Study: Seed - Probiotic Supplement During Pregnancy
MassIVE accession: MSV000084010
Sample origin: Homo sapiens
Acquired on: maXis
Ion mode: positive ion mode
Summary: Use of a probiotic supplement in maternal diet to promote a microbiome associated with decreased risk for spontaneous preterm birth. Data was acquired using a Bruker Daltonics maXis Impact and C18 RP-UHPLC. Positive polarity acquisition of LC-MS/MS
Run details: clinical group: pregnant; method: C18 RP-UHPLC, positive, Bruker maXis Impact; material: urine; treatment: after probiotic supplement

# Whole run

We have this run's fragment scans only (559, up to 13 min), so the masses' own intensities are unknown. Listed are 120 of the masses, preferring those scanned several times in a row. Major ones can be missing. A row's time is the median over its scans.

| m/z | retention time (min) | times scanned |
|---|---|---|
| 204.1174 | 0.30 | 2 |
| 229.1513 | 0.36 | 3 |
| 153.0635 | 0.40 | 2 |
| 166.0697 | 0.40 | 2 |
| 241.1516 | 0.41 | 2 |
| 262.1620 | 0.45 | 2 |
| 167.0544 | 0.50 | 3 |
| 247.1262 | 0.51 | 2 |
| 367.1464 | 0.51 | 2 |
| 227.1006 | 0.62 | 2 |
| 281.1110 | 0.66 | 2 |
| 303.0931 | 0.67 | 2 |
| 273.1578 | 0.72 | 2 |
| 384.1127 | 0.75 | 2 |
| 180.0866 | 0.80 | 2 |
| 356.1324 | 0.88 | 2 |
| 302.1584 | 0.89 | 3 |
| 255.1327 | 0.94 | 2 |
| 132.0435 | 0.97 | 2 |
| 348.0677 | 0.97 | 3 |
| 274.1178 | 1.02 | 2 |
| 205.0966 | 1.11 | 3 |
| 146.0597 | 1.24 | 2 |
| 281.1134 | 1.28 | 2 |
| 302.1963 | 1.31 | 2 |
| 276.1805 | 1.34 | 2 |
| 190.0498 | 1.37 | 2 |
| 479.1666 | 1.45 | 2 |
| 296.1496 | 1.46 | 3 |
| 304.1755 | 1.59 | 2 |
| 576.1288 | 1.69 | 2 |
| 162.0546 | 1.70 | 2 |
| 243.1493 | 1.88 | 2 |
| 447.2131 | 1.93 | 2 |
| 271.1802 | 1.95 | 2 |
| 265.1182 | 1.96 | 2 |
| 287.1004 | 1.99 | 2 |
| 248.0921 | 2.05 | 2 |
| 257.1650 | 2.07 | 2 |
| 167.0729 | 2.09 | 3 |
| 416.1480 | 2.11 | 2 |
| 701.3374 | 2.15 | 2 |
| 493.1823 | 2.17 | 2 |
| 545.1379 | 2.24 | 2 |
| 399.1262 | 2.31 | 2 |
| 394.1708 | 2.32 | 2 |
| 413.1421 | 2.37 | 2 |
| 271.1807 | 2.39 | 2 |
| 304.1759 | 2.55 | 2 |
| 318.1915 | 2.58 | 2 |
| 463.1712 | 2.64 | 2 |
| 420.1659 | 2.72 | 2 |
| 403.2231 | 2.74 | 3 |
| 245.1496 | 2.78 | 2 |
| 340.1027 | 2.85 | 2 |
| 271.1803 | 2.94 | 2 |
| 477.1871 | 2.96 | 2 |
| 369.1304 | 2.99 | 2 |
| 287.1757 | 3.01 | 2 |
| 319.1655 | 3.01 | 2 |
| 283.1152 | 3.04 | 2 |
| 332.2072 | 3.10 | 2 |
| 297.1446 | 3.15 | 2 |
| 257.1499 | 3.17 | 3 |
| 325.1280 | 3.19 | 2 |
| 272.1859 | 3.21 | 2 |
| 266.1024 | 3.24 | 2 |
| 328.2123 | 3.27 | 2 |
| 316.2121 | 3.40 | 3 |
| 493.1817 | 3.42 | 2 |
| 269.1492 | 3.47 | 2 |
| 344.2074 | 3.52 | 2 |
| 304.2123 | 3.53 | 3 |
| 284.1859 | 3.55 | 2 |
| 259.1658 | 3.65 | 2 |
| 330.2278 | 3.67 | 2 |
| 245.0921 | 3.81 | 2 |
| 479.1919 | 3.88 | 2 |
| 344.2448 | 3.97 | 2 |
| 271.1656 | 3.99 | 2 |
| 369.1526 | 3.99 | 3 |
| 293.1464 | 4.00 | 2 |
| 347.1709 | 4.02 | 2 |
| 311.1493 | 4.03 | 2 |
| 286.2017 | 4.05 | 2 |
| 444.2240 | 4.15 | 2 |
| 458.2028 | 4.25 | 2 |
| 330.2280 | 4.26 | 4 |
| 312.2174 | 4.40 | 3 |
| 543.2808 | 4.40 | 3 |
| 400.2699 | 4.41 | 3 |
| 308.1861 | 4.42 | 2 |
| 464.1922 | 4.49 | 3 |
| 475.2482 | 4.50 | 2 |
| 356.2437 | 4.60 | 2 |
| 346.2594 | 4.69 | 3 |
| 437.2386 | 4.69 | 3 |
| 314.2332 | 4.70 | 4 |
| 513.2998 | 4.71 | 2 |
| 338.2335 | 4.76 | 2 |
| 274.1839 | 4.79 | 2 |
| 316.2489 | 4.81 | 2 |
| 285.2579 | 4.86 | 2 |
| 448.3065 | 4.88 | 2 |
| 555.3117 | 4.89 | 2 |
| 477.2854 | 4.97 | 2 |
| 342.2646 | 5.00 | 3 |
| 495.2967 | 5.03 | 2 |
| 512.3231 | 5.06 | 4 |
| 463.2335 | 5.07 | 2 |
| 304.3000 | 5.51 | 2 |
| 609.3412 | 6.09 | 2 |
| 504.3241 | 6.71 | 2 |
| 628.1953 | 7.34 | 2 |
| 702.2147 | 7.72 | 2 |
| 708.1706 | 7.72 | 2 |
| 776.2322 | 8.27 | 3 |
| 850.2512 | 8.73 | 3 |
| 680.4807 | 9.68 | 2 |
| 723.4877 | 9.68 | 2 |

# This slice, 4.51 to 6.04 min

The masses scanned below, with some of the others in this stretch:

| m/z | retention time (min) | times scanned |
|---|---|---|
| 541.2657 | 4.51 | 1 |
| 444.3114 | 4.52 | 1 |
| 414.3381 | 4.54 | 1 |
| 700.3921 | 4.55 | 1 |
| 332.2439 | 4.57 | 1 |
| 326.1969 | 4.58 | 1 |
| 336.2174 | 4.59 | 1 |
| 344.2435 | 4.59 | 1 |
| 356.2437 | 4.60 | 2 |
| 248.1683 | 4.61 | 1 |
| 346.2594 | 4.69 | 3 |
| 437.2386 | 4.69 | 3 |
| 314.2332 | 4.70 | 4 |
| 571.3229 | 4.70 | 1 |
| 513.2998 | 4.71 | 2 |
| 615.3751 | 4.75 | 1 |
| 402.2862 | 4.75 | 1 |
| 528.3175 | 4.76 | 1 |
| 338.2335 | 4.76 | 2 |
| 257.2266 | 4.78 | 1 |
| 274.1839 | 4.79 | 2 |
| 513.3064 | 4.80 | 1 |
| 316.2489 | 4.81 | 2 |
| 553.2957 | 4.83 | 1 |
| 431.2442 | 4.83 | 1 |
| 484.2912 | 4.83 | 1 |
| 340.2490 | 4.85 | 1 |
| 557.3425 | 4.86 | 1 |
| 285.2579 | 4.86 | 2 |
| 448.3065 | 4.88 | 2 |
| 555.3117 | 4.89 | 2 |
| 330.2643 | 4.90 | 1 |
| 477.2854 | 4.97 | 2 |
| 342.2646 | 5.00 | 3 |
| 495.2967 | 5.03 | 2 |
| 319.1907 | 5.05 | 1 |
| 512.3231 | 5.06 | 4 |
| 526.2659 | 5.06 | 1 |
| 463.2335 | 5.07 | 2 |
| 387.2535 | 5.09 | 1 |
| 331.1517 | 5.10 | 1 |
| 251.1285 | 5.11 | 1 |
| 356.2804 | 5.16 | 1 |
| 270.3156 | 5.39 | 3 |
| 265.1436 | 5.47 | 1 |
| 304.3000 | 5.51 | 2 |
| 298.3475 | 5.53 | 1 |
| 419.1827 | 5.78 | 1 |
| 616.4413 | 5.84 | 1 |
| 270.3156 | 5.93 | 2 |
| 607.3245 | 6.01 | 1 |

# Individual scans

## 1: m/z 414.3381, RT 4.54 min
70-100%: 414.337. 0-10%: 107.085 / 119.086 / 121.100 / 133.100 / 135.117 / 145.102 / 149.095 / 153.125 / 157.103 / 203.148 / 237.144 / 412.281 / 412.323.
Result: Ion formula probably C27H44NO2+. (p = 0.66).
Assigned peaks:
107.085 C8H11+
119.086 C9H11+
121.100 C9H13+
133.100 C10H13+
135.117 C10H15+
145.102 C11H13+
149.095 C10H13O+
414.337 precursor
Ranked candidates for C27H43NO2 [M+H]+:
Solasodine, CC1CCC2(NC1)OC1CC3C4CC=C5CC(O)CCC5(C)C4CCC3(C)C1C2C 19%
something else 81%

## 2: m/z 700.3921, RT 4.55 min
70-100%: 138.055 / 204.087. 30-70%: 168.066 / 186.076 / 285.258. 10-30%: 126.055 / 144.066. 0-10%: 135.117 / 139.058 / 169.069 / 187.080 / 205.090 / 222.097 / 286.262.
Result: The ion is C35H58NO13+. (p = 0.92). Likely class: Steroids and steroid derivatives.
Assigned peaks:
126.055 C6H8NO2+
135.117 C10H15+
138.055 C7H8NO2+
144.066 C6H10NO3+
168.066 C8H10NO3+
186.076 C8H12NO4+
204.087 C8H14NO5+
222.097 C8H16NO6+
285.258 C21H33+

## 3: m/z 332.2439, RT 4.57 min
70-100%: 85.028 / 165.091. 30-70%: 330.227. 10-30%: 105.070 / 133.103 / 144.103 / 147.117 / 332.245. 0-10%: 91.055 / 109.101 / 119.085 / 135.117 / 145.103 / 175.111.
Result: acylcarnitine; CAR 10:0;O; C17H33NO5; [M+H]+. Only the carbons, unsaturation and extra oxygens of the chain are known.
Assigned peaks:
85.028 C4H5O2+
91.055 C7H7+
105.070 C8H9+
109.101 C8H13+
119.085 C9H11+
135.117 C10H15+
147.117 C11H15+
165.091 C10H13O2+
175.111 C12H15O+
332.245 precursor

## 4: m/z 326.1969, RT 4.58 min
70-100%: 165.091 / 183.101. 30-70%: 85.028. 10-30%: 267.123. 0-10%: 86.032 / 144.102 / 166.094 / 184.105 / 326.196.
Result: acylcarnitine; CAR 10:3;O; C17H27NO5; [M+H]+.
Assigned peaks:
85.028 C4H5O2+
144.102 C7H14NO2+
165.091 C10H13O2+
183.101 C10H15O3+
267.123 C14H19O5+
326.196 precursor

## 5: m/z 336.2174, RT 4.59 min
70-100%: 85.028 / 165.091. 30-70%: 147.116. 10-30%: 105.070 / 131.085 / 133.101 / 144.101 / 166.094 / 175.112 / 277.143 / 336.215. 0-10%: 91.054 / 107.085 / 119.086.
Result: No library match. Candidate ion formulas, none certain: C19H30NO4+, score 0.84. If C19H30NO4+: peaks explained: 277.143 C16H21O4+, 175.112 C12H15O+, 165.091 C10H13O2+, 147.116 C11H15+, 144.101 C7H14NO2+, 133.101 C10H13+, 131.085 C10H11+, 119.086 C9H11+, 107.085 C8H11+, 105.070 C8H9+, 91.054 C7H7+, 85.028 C4H5O2+. Mass differences fit C3H9N to 277.143.

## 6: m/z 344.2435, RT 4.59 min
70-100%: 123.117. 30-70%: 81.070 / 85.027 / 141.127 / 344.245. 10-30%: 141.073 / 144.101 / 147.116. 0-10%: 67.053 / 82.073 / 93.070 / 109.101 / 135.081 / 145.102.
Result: Likely formula C18H33NO5 ([M+H]+, ion C18H34NO5+). (p = 0.81).
Assigned peaks:
67.053 C5H7+
81.070 C6H9+
85.027 C4H5O2+
93.070 C7H9+
109.101 C8H13+
123.117 C9H15+
135.081 C9H11O+
141.127 C9H17O+
144.101 C7H14NO2+
147.116 C11H15+
344.245 precursor

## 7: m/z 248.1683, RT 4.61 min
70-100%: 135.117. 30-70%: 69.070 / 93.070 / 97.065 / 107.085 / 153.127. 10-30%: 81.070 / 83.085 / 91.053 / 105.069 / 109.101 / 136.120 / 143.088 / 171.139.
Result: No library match. Candidate ion formulas, none certain: C12H26NO2S+, score 0.83. If C12H26NO2S+: peaks explained: 171.139 C10H19O2+, 153.127 C10H17O+, 143.088 C8H15S+, 135.117 C10H15+, 109.101 C8H13+, 107.085 C8H11+, 105.069 C8H9+, 97.065 C6H9O+, 93.070 C7H9+, 91.053 C7H7+, 83.085 C6H11+, 81.070 C6H9+, 69.070 C5H9+.

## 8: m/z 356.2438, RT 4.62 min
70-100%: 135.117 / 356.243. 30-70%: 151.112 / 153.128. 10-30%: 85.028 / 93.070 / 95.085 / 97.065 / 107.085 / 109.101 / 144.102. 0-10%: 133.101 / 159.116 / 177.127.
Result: Likely formula C19H33NO5 ([M+H]+, ion C19H34NO5+). (p = 0.76).
Assigned peaks:
85.028 C4H5O2+
93.070 C7H9+
95.085 C7H11+
97.065 C6H9O+
107.085 C8H11+
109.101 C8H13+
133.101 C10H13+
135.117 C10H15+
144.102 C7H14NO2+
151.112 C10H15O+
153.128 C10H17O+
159.116 C12H15+
177.127 C12H17O+
356.243 precursor

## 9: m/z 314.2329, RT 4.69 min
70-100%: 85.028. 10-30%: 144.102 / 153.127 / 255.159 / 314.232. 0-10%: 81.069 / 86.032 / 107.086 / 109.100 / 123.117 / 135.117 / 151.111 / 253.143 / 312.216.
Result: CAR 10:1, C17H31NO4, [M+H]+; acylcarnitine by its class-specific fragments.
Assigned peaks:
81.069 C6H9+
85.028 C4H5O2+
107.086 C8H11+
109.100 C8H13+
123.117 C9H15+
135.117 C10H15+
144.102 C7H14NO2+
153.127 C10H17O+
255.159 C14H23O4+
314.232 precursor

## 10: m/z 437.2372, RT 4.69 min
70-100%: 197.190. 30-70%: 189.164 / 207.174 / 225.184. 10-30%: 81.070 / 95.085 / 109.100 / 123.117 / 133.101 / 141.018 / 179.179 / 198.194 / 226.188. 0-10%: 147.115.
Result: Likely formula C20H36O10 ([M+H]+, ion C20H37O10+). (p = 0.98). Likely class: Fatty Acyls.
Assigned peaks:
81.070 C6H9+
95.085 C7H11+
109.100 C8H13+
123.117 C9H15+
133.101 C10H13+
141.018 C6H5O4+
179.179 C13H23+
189.164 C14H21+
197.190 C13H25O+
207.174 C14H23O+
225.184 C14H25O2+

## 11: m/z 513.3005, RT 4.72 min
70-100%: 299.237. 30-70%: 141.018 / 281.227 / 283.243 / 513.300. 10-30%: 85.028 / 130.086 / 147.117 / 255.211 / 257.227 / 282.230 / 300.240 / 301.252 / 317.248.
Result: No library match. Candidate ion formulas, none certain: C22H45N2O11+, score 0.12. By mass alone: 147.117 C11H15+, 85.028 C4H5O2+.

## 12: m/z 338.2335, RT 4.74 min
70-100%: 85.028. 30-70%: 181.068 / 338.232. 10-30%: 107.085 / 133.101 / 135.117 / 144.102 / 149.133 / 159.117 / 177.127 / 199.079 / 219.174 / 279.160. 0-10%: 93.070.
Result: [M+H]+ of CAR 12:3, C19H31NO4 (rule-based lipid annotation).
Assigned peaks:
85.028 C4H5O2+
93.070 C7H9+
107.085 C8H11+
133.101 C10H13+
135.117 C10H15+
144.102 C7H14NO2+
149.133 C11H17+
159.117 C12H15+
177.127 C12H17O+
219.174 C15H23O+
279.160 C16H23O4+
338.232 precursor

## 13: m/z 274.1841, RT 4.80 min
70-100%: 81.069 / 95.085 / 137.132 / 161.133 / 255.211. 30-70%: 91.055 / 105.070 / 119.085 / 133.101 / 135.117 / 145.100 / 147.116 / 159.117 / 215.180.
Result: Ion formula probably C14H28NO2S+. (p = 0.71).
Assigned peaks:
81.069 C6H9+
91.055 C7H7+
95.085 C7H11+
105.070 C8H9+
119.085 C9H11+
133.101 C10H13+
135.117 C10H15+
137.132 C10H17+
145.100 C11H13+
147.116 C11H15+
159.117 C12H15+
161.133 C12H17+

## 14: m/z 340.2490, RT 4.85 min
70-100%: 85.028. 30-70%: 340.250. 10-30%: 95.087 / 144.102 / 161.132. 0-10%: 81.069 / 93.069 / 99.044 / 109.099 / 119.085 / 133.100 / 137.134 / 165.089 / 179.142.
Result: Likely the lipid CAR 12:2 (C19H33NO4, [M+H]+). (p = 0.77).
Assigned peaks:
81.069 C6H9+
85.028 C4H5O2+
93.069 C7H9+
99.044 C5H7O2+
119.085 C9H11+
144.102 C7H14NO2+
161.132 C12H17+
179.142 C12H19O+
340.250 precursor

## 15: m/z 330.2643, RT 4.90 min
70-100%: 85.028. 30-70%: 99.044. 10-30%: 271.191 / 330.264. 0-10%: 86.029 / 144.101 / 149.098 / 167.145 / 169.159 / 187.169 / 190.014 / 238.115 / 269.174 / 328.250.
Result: Fragments are those of a acylcarnitine. Mass fits CAR 11:0, C18H35NO4, as [M+H]+.
Assigned peaks:
85.028 C4H5O2+
99.044 C5H7O2+
144.101 C7H14NO2+
271.191 C15H27O4+
330.264 precursor

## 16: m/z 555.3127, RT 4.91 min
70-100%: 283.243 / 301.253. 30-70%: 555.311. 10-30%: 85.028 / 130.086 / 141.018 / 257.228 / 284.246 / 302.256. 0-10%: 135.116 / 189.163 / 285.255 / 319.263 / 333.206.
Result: Ion formula probably C29H47O10+. This scan alone may not settle the call. (p = 0.59).
Assigned peaks:
85.028 C4H5O2+
135.116 C10H15+
141.018 C6H5O4+
189.163 C14H21+
257.228 C19H29+
283.243 C21H31+
285.255 C21H33+
301.253 C21H33O+
319.263 C21H35O2+
333.206 C20H29O4+
555.311 precursor
Ranked candidates for C29H46O10 [M+H]+:
CC(CC(=O)O)C1CCC2C3C(O)CC4CC(OC5OC(C(=O)O)C(O)C(O)C5O)CCC4(C)C3CCC12C 8%
CC(CC(=O)OC1OC(C(=O)O)C(O)C(O)C1O)C1CCC2C3C(O)CC4CC(O)CCC4(C)C3CCC12C 3%
something else 89%

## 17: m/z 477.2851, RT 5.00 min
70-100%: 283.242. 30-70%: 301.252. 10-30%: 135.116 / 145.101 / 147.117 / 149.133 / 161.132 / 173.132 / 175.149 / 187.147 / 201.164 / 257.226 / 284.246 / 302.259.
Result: Ion formula probably C27H41O7+. (p = 0.72). Likely class: Steroids and steroid derivatives.
Assigned peaks:
135.116 C10H15+
145.101 C11H13+
147.117 C11H15+
149.133 C11H17+
161.132 C12H17+
173.132 C13H17+
175.149 C13H19+
187.147 C14H19+
201.164 C15H21+
257.226 C19H29+
283.242 C21H31+
301.252 C21H33O+
302.259 C21H34O+•

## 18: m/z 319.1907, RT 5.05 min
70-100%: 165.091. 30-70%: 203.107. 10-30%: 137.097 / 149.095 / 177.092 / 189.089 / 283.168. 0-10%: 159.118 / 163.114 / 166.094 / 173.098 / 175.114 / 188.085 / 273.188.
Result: Likely formula C19H26O4 ([M+H]+, ion C19H27O4+). (p = 0.93).
Assigned peaks:
137.097 C9H13O+
149.095 C10H13O+
165.091 C10H13O2+
177.092 C11H13O2+
203.107 C13H15O2+
283.168 C19H23O2+

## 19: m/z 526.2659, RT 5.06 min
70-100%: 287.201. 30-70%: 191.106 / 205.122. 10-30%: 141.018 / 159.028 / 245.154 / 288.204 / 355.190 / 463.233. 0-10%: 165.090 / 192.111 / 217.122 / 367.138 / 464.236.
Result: Likely formula C26H36O10 ([M+NH4]+, ion C26H40NO10+). (p = 0.87). Likely class: Prenol lipids.
Assigned peaks:
141.018 C6H5O4+
159.028 C6H7O5+
165.090 C10H13O2+
191.106 C12H15O2+
205.122 C13H17O2+
217.122 C14H17O2+
245.154 C16H21O2+
287.201 C19H27O2+
367.138 C18H23O8+
463.233 C25H35O8+

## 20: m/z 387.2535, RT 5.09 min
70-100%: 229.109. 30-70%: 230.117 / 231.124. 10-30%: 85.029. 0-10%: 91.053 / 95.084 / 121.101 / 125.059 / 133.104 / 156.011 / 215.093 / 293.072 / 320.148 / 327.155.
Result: Ion formula probably C24H35O4+. The call may need more than this one scan. Some main peaks are unassigned, so the spectrum may be mixed.

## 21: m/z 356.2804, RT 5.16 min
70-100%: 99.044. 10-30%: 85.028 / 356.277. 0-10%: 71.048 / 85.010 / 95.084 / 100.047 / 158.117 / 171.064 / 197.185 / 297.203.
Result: The ion is C20H38NO4+. (p = 1.00). Likely class: Fatty Acyls.
Assigned peaks:
85.028 C4H5O2+
99.044 C5H7O2+
297.203 C17H29O4+
356.277 precursor

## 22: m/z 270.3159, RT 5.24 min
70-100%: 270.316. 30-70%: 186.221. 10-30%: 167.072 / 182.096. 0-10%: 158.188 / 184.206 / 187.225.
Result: Ion formula probably C18H40N+. (p = 0.66). Likely class: Organonitrogen compounds.
Assigned peaks:
184.206 C12H26N+
186.221 C12H28N+
270.316 precursor

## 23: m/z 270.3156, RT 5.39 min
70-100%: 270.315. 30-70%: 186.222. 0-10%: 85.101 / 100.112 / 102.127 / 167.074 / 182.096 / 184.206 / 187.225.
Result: The ion is C18H40N+. (p = 1.00). Likely class: Organonitrogen compounds.
Assigned peaks:
85.101 C6H13+
102.127 C6H16N+
184.206 C12H26N+
186.222 C12H28N+
270.315 precursor

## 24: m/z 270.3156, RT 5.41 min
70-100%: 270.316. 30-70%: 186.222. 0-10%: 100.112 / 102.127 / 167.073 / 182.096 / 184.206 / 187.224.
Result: The ion is C18H40N+. (p = 1.00). Likely class: Organonitrogen compounds.
Assigned peaks:
102.127 C6H16N+
184.206 C12H26N+
186.222 C12H28N+
270.316 precursor

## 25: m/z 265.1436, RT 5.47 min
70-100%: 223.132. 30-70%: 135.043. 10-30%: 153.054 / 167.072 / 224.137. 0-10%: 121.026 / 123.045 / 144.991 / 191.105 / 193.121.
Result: Likely formula C15H20O4 ([M+H]+, ion C15H21O4+). (p = 0.71).
Assigned peaks:
123.045 C7H7O2+
135.043 C8H7O2+
153.054 C8H9O3+
223.132 C13H19O3+

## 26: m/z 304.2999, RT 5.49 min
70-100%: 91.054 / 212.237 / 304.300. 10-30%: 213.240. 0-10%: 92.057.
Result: The ion is C21H38N+. (p = 1.00). Likely class: Benzene and substituted derivatives.
Assigned peaks:
91.054 C7H7+
212.237 C14H30N+
304.300 precursor

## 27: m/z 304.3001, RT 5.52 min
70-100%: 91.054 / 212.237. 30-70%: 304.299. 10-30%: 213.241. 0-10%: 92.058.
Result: [M]+ of C21H38N: Benzododecinium, CCCCCCCCCCCC[N+](C)(C)Cc1ccccc1, or an isomer much like it. (p = 0.96). Likely class: Benzene and substituted derivatives.
Assigned peaks:
91.054 C7H7+
212.237 C14H30N+
304.299 precursor
Ranked candidates for C21H38N [M]+:
Benzododecinium, CCCCCCCCCCCC[N+](C)(C)Cc1ccccc1 48%
something else 52%

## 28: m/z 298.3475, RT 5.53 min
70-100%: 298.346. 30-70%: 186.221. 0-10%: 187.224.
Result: Ion formula probably C20H44N+. (p = 0.72). Likely class: Organonitrogen compounds.
Assigned peaks:
186.221 C12H28N+
298.346 precursor

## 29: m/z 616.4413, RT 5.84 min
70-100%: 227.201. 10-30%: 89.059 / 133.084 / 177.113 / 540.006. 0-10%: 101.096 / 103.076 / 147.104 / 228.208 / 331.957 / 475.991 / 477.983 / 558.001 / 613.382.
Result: Ion formula probably C33H62NO9+. (p = 0.61).
Assigned peaks:
101.096 C6H13O+
103.076 C5H11O2+
227.201 C14H27O2+

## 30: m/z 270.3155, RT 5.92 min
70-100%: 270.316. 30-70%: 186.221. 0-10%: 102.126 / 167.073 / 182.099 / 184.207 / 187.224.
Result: Ion formula probably C18H40N+. (p = 0.66). Likely class: Organonitrogen compounds.
Assigned peaks:
186.221 C12H28N+
270.316 precursor

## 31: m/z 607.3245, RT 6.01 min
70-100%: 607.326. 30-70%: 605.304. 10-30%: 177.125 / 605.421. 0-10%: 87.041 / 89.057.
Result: Ion formula probably C34H48NaO8+.

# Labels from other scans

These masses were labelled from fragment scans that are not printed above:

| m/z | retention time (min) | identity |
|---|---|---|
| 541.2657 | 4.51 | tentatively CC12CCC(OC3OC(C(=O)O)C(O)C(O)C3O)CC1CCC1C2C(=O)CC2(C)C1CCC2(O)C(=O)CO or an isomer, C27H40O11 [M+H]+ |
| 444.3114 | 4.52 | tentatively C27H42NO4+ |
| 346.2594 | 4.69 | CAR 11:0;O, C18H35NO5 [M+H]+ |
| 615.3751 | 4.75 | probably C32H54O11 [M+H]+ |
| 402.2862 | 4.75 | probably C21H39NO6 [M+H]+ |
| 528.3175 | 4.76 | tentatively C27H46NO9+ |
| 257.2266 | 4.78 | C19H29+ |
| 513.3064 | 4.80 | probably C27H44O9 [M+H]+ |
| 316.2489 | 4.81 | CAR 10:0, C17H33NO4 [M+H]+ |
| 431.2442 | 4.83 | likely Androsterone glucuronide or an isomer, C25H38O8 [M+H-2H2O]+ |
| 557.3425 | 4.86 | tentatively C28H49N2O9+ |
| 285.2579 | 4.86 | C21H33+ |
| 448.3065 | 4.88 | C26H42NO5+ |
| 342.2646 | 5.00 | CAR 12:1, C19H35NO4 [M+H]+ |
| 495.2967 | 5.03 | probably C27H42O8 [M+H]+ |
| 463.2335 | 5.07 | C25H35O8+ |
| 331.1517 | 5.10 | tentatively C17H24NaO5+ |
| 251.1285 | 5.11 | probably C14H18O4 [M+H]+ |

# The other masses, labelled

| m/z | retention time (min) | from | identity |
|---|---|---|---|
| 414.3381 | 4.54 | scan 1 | tentatively C27H44NO2+ |
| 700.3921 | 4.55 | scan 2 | C35H58NO13+ |
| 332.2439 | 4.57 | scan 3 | CAR 10:0;O, C17H33NO5 [M+H]+ |
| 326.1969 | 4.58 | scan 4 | CAR 10:3;O, C17H27NO5 [M+H]+ |
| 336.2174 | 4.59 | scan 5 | unknown |
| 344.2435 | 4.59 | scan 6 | probably C18H33NO5 [M+H]+ |
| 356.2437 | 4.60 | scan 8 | probably C19H33NO5 [M+H]+ |
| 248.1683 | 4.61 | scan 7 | unknown |
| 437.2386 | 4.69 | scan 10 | probably C20H36O10 [M+H]+ |
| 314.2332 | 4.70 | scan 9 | CAR 10:1, C17H31NO4 [M+H]+ |
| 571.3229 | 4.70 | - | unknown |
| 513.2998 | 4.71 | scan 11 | unknown |
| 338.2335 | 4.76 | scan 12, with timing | CAR 12:3, C19H31NO4 [M+H]+, though it may just be [M+Na]+ of the molecule that gives 316.2489 (CAR 10:0) |
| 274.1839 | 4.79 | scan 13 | tentatively C14H28NO2S+ |
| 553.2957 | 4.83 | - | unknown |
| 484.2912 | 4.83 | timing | probably [M+NH4]+ of the molecule that gives 431.2442 (likely Androsterone glucuronide or an isomer) |
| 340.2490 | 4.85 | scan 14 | likely CAR 12:2, C19H33NO4 [M+H]+ |
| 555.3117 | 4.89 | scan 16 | tentatively C29H47O10+ |
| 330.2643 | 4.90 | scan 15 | CAR 11:0, C18H35NO4 [M+H]+ |
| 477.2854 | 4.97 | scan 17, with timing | probably [M+H-H2O]+ of the molecule that gives 495.2967 (C27H42O8) |
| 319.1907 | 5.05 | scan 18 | probably C19H26O4 [M+H]+ |
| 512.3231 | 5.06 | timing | probably [M+NH4]+ of the molecule that gives 495.2967 (C27H42O8) |
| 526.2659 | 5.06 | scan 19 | probably C26H36O10 [M+NH4]+ |
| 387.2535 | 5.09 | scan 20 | tentatively C24H35O4+ (the spectrum may be mixed) |
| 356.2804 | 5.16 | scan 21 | C20H38NO4+ |
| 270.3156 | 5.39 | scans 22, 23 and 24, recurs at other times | tentatively C18H40N+ (perhaps background, or a peak's tail) |
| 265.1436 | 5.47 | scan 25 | probably C15H20O4 [M+H]+ |
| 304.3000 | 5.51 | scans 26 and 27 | Benzododecinium or an isomer, C21H38N [M]+, usually a lab contaminant |
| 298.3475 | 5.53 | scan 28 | tentatively C20H44N+ |
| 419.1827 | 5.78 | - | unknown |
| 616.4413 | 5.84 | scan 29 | tentatively C33H62NO9+ |
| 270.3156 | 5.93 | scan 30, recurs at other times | tentatively C18H40N+ (perhaps background, or a peak's tail) |
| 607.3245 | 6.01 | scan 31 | tentatively C34H48NaO8+ |

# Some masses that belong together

- At 4.83 min, 2 masses probably come from one molecule, likely Androsterone glucuronide or an isomer (C25H38O8): 431.2442 [M+H-2H2O]+ and 484.2912 [M+NH4]+.
- At 5.03 min, 3 masses probably come from one molecule, C27H42O8: 495.2967 [M+H]+, 512.3231 [M+NH4]+ and 477.2854 [M+H-H2O]+.